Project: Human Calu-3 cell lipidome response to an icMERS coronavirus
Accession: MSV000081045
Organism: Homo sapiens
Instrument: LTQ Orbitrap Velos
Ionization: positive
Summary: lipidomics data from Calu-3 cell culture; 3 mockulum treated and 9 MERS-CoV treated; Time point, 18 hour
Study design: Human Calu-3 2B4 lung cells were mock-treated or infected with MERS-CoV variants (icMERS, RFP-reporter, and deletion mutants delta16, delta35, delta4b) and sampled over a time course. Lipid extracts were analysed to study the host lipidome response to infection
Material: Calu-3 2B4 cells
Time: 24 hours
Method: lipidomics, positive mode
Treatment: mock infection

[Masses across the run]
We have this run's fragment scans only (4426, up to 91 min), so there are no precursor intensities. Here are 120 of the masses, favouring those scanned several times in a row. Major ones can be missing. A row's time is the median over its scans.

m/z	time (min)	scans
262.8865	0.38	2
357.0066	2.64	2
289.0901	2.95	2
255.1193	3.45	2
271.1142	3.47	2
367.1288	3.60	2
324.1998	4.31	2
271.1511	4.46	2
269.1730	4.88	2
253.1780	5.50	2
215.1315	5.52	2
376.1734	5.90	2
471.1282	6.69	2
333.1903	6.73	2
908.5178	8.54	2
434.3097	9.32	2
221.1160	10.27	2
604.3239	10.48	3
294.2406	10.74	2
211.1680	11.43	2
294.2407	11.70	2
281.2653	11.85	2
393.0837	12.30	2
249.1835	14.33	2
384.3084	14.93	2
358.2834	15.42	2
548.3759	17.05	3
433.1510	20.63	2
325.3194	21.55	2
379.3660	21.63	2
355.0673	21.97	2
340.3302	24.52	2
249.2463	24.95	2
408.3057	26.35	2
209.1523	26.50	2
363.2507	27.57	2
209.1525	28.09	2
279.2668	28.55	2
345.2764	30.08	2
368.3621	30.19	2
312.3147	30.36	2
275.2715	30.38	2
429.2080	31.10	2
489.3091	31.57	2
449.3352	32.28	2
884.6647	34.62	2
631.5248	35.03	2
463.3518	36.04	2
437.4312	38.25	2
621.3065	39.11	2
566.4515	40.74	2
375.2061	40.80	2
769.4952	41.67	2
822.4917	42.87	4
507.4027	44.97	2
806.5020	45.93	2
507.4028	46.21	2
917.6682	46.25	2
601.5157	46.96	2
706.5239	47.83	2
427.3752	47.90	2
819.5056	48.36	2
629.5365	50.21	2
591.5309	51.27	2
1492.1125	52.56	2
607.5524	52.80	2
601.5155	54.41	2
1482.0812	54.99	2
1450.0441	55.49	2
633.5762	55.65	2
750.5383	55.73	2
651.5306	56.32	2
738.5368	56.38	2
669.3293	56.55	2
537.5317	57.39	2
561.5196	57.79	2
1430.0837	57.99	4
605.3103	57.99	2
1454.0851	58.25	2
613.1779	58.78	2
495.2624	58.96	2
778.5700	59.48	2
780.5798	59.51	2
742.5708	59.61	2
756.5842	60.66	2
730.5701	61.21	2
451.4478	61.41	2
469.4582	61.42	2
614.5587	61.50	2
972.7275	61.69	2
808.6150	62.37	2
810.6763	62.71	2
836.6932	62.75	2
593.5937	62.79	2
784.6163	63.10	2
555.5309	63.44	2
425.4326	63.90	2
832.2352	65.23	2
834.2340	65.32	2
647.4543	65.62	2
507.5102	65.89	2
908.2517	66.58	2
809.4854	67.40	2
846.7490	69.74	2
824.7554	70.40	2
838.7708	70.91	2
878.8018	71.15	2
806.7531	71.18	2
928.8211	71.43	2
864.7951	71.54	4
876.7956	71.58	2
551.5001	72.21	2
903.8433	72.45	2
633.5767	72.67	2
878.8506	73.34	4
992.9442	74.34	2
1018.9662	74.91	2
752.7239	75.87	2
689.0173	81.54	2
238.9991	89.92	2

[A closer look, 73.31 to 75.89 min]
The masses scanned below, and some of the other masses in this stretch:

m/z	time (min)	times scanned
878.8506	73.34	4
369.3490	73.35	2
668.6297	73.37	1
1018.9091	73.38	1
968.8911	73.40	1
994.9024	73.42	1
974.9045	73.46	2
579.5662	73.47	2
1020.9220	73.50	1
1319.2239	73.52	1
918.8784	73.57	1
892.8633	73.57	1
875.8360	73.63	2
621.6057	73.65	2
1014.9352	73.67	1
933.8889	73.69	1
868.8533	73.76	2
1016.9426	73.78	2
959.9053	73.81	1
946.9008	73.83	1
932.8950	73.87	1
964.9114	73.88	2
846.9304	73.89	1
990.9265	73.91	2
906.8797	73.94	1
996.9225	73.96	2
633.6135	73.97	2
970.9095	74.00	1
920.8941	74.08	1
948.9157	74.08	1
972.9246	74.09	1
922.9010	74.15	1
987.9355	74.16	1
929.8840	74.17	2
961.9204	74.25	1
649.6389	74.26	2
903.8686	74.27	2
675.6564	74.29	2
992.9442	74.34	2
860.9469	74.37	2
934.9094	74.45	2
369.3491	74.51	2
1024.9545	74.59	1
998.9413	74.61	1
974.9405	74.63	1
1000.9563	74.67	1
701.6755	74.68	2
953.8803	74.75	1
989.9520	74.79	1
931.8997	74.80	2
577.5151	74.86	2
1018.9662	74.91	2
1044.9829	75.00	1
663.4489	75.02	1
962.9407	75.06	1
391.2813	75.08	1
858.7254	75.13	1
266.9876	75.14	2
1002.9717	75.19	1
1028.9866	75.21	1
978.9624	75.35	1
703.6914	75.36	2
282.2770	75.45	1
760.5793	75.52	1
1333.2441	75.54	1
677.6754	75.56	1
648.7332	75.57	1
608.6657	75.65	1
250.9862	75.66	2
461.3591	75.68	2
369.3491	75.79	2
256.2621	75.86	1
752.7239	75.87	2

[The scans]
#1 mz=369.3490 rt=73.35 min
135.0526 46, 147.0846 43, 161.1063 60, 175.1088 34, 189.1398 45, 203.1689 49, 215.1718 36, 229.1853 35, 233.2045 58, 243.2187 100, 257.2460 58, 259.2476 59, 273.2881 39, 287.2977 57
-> Ion formula C27H45+; adduct and structure open. This scan alone may not settle the call. Some main peaks are unassigned, so the spectrum may be mixed.

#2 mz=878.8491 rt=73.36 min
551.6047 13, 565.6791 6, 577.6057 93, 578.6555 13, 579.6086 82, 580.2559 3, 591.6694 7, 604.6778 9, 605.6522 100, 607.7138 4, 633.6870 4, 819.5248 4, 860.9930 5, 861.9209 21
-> Ion formula probably C56H112NO5+. This scan alone may not settle the call.

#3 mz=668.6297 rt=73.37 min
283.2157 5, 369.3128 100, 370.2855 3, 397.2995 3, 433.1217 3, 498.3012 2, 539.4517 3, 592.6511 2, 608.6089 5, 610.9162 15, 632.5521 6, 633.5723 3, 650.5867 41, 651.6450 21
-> Ion formula probably C45H82NO2+. (p = 0.66).
Annotated peaks:
- 369.3128: C26H41O+
- 608.6089: C43H78N+ (C2H4O2 lost)

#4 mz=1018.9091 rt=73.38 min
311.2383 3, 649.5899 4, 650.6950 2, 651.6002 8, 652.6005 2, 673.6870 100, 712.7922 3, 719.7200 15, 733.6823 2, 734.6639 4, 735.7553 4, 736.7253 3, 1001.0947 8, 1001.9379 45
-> Ion formula probably C67H120NO5+. This scan alone may not settle the call.

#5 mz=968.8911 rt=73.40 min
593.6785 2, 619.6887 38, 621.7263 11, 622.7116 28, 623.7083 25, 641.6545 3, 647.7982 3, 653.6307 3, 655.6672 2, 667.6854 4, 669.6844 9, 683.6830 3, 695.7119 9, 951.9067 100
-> Ion formula probably C63H118NO5+. This scan alone may not settle the call.

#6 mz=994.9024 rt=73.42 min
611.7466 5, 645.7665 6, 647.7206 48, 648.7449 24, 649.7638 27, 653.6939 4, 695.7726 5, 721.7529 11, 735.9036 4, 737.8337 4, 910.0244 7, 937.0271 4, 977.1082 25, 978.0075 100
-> Ion formula probably C65H118NO5+. What was isolated is the M+2 isotope of that ion.

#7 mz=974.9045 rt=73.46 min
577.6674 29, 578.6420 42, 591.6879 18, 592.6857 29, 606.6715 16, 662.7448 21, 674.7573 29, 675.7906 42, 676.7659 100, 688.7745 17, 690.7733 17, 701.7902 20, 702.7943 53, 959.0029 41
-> Ion formula C62H120NO6+; adduct and structure open.

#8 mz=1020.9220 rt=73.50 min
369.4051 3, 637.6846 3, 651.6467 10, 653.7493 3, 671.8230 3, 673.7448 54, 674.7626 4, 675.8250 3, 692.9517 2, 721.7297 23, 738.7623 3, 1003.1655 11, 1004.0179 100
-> Ion formula probably C67H122NO5+. This scan alone may not settle the call.

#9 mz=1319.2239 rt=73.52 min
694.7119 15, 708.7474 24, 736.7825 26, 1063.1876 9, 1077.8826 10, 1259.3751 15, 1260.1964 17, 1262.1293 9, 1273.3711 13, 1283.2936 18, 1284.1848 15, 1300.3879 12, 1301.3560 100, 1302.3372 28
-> Ion formula probably C90H160NO4+. Another ion of the same compound would help confirm this.

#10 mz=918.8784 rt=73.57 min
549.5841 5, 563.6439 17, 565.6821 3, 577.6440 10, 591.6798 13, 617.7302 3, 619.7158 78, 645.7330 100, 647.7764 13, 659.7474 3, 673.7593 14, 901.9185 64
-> Ion formula probably C59H116NO5+. This scan alone may not settle the call.

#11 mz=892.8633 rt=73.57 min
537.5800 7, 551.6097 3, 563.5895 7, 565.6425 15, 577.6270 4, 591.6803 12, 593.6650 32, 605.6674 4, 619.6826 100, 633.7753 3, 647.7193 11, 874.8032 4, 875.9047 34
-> Ion formula probably C57H114NO5+.

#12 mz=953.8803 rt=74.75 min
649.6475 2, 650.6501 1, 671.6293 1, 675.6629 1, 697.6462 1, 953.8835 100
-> Ion formula probably C61H118NaO5+. (p = 0.50).
Annotated peaks:
- 649.6475: C43H85O3+
- 697.6462: C45H86NaO3+
- 953.8835: precursor

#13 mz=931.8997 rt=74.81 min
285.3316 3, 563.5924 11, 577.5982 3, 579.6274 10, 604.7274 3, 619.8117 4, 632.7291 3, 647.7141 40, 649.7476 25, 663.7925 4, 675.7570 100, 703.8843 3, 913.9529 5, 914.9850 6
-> Ion formula probably C61H119O5+. This scan alone may not settle the call.

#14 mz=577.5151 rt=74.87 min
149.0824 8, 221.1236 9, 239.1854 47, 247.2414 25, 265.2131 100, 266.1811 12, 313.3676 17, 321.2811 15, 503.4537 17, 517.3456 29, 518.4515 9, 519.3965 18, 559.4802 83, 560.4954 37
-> Ion formula probably C37H69O4+. This scan alone may not settle the call.

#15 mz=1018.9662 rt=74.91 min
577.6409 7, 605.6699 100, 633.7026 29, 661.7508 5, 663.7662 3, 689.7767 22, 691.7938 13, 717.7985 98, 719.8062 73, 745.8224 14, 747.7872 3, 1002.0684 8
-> Ion formula C65H128NO6+; adduct and structure open. This scan alone may not settle the call.

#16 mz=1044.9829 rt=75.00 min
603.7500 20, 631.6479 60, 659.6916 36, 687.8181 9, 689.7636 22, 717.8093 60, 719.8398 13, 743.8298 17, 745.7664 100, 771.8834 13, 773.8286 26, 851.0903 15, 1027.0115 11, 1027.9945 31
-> Ion formula probably C67H130NO6+.

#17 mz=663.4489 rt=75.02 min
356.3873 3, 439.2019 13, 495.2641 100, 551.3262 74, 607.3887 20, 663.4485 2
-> Tentatively Tris(2,4-di-tert-butylphenyl)phosphate, CC(C)(C)c1ccc(OP(=O)(Oc2ccc(C(C)(C)C)cc2C(C)(C)C)Oc2ccc(C(C)(C)C)cc2C(C)(C)C)c(C(C)(C)C)c1 (C42H63O4P, [M+H]+). (p = 0.54). Class: Organic phosphoric acids and derivatives.
Ranked candidates for C42H63O4P [M+H]+:
- Tris(2,4-di-tert-butylphenyl)phosphate, CC(C)(C)c1ccc(OP(=O)(Oc2ccc(C(C)(C)C)cc2C(C)(C)C)Oc2ccc(C(C)(C)C)cc2C(C)(C)C)c(C(C)(C)C)c1 54%
- tris(3,5-ditert-butylphenyl) phosphate, CC(C)(C)c1cc(OP(=O)(Oc2cc(C(C)(C)C)cc(C(C)(C)C)c2)Oc2cc(C(C)(C)C)cc(C(C)(C)C)c2)cc(C(C)(C)C)c1 4%
- something else 42%
Annotated peaks:
- 439.2019: C26H32O4P+
- 495.2641: C30H40O4P+
- 551.3262: C34H48O4P+
- 607.3887: C38H56O4P+ (C4H8 lost)
- 663.4485: precursor

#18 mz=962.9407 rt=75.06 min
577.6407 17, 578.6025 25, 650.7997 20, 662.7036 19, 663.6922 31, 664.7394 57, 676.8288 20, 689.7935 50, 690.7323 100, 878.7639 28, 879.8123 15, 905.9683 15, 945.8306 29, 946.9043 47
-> Ion formula probably C62H124NO5+. This scan alone may not settle the call.

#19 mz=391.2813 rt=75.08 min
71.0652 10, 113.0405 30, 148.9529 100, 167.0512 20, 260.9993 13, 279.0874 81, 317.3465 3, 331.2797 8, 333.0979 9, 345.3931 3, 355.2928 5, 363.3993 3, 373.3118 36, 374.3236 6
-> Ion formula probably C24H39O4+. This scan alone may not settle the call. Some main peaks are unassigned, so the spectrum may be mixed.

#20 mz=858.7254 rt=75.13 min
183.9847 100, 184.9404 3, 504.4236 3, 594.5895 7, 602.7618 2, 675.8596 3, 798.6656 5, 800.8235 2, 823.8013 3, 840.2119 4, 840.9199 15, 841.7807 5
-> Ion formula probably C50H101NO7P+. This scan alone may not settle the call. Some main peaks are unassigned, so the spectrum may be mixed.

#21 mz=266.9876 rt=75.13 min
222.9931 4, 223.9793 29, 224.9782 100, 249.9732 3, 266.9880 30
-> Likely inorganic or metal-containing ion. (p = 0.80)

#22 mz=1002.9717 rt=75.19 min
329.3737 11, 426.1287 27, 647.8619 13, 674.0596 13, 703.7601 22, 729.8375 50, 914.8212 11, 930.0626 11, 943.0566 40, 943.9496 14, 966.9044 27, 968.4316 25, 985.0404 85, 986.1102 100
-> Ion formula probably C65H128NO5+. This scan alone may not settle the call.

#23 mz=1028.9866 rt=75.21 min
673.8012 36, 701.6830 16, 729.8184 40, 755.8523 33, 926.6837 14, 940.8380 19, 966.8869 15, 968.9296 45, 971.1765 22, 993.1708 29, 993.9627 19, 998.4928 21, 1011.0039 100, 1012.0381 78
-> Ion formula probably C67H130NO5+.

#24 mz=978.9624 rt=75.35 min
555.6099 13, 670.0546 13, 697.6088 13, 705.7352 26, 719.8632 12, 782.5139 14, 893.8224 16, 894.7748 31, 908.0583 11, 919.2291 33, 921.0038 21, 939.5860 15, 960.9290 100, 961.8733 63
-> Ion formula probably C63H126NO5+. What was isolated is the M+2 isotope of that ion.

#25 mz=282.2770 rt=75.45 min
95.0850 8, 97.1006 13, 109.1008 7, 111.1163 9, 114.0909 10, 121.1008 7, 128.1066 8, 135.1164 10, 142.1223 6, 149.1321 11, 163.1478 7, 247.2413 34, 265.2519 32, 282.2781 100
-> Tentatively the lipid FA 18:1 amide (C18H35NO, [M+H]+). (p = 0.61).
Annotated peaks:
- 95.0850: C7H11+
- 97.1006: C7H13+
- 109.1008: C8H13+
- 111.1163: C8H15+
- 114.0909: C6H12NO+
- 121.1008: C9H13+
- 128.1066: C7H14NO+
- 135.1164: C10H15+
- 142.1223: C8H16NO+
- 149.1321: C11H17+
- 247.2413: C18H31+ (H2O + NH3 lost)
- 265.2519: C18H33O+ (NH3 lost)
- 282.2781: precursor

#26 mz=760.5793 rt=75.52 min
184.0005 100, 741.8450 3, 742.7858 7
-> Likely the lipid PC 34:1 (C42H82NO8P, [M+H]+). (p = 0.78).
Annotated peaks:
- 184.0005: C3H7NO6P+

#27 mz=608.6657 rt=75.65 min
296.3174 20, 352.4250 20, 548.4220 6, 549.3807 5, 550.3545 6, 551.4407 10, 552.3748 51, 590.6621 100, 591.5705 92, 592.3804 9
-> Likely inorganic or metal-containing ion. (p = 0.80)

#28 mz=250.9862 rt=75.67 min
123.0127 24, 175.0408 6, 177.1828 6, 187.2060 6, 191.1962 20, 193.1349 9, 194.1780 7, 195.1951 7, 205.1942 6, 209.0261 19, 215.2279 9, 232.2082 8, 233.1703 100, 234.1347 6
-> Likely inorganic or metal-containing ion. This scan alone may not settle the call. (p = 0.78)

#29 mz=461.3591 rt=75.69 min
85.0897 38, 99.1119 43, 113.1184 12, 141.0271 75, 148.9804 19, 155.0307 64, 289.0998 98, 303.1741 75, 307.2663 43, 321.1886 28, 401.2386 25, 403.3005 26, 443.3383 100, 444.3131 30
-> Ion formula probably C29H49O4+. This scan alone may not settle the call. Some main peaks are unassigned, so the spectrum may be mixed.

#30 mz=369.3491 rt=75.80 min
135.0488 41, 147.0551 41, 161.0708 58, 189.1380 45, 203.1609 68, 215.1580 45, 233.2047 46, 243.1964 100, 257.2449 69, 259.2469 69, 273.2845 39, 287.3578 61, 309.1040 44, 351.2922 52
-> Ion formula C27H45+; adduct and structure open. This scan alone may not settle the call. Some main peaks are unassigned, so the spectrum may be mixed.

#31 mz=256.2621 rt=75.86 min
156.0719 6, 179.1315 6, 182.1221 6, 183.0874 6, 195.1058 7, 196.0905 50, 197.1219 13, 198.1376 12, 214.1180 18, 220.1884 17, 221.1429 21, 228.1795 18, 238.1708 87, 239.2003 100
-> Ion formula probably C16H34NO+. This scan alone may not settle the call. Some main peaks are unassigned, so the spectrum may be mixed.

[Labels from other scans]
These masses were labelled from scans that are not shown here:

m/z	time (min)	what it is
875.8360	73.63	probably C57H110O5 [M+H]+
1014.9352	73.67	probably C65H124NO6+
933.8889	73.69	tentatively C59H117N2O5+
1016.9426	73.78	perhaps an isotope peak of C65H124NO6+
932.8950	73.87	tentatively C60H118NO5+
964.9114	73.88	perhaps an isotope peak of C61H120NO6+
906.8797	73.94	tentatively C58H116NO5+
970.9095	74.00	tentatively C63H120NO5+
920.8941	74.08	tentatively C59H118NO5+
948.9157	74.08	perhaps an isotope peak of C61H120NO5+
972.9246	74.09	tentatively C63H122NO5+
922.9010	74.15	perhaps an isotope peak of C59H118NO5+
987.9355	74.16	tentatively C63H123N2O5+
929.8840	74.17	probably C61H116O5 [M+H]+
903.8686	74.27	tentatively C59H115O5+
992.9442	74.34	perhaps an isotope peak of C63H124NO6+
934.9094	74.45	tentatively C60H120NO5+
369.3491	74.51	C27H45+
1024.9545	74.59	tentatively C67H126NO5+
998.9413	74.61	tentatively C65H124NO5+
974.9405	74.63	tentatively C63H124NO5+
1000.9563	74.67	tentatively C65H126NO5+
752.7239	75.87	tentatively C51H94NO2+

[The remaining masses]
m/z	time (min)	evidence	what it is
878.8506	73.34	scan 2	tentatively C56H112NO5+
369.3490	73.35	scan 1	probably C27H45+ (the spectrum may be mixed)
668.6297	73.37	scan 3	tentatively C45H82NO2+
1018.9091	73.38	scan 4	tentatively C67H120NO5+
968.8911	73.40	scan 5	tentatively C63H118NO5+
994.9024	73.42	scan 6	perhaps an isotope peak of C65H118NO5+
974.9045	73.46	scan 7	probably C62H120NO6+
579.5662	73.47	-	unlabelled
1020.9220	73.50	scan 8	tentatively C67H122NO5+
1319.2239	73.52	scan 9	tentatively C90H160NO4+
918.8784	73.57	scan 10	tentatively C59H116NO5+
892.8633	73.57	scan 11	tentatively C57H114NO5+
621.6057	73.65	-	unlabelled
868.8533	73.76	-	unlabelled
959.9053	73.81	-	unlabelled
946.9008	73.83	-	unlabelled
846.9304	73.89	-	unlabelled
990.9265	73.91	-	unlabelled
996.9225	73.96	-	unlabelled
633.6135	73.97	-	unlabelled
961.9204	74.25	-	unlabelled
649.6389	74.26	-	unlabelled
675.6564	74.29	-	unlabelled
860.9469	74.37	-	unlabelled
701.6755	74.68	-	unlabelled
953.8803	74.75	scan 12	tentatively C61H118NaO5+
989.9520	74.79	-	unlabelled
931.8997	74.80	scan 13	tentatively C61H119O5+
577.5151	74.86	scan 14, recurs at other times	tentatively C37H69O4+ (perhaps background, or a peak's tail)
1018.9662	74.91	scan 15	probably C65H128NO6+
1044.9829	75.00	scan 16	tentatively C67H130NO6+
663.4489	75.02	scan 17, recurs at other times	tentatively Tris(2,4-di-tert-butylphenyl)phosphate, C42H63O4P [M+H]+, usually a lab contaminant (perhaps background, or a peak's tail)
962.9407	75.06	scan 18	tentatively C62H124NO5+
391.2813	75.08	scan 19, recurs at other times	tentatively C24H39O4+ (the spectrum may be mixed) (perhaps background, or a peak's tail)
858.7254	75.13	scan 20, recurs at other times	tentatively C50H101NO7P+ (the spectrum may be mixed) (perhaps background, or a peak's tail)
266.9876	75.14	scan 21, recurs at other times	probably an inorganic or metal-containing ion (perhaps background, or a peak's tail)
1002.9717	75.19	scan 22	tentatively C65H128NO5+
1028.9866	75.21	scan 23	tentatively C67H130NO5+
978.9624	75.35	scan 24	perhaps an isotope peak of C63H126NO5+
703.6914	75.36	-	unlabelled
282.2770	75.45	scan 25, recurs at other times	tentatively FA 18:1 amide, C18H35NO [M+H]+, usually a lab contaminant (perhaps background, or a peak's tail)
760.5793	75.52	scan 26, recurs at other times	likely PC 34:1, C42H82NO8P [M+H]+ (perhaps background, or a peak's tail)
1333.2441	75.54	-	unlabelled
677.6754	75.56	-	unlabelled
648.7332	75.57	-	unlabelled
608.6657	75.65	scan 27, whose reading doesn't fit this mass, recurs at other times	unlabelled (perhaps background, or a peak's tail)
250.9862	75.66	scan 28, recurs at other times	probably an inorganic or metal-containing ion (perhaps background, or a peak's tail)
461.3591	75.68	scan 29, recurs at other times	tentatively C29H49O4+ (the spectrum may be mixed) (perhaps background, or a peak's tail)
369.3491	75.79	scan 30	probably C27H45+ (the spectrum may be mixed)
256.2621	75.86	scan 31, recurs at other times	tentatively C16H34NO+ (the spectrum may be mixed) (perhaps background, or a peak's tail)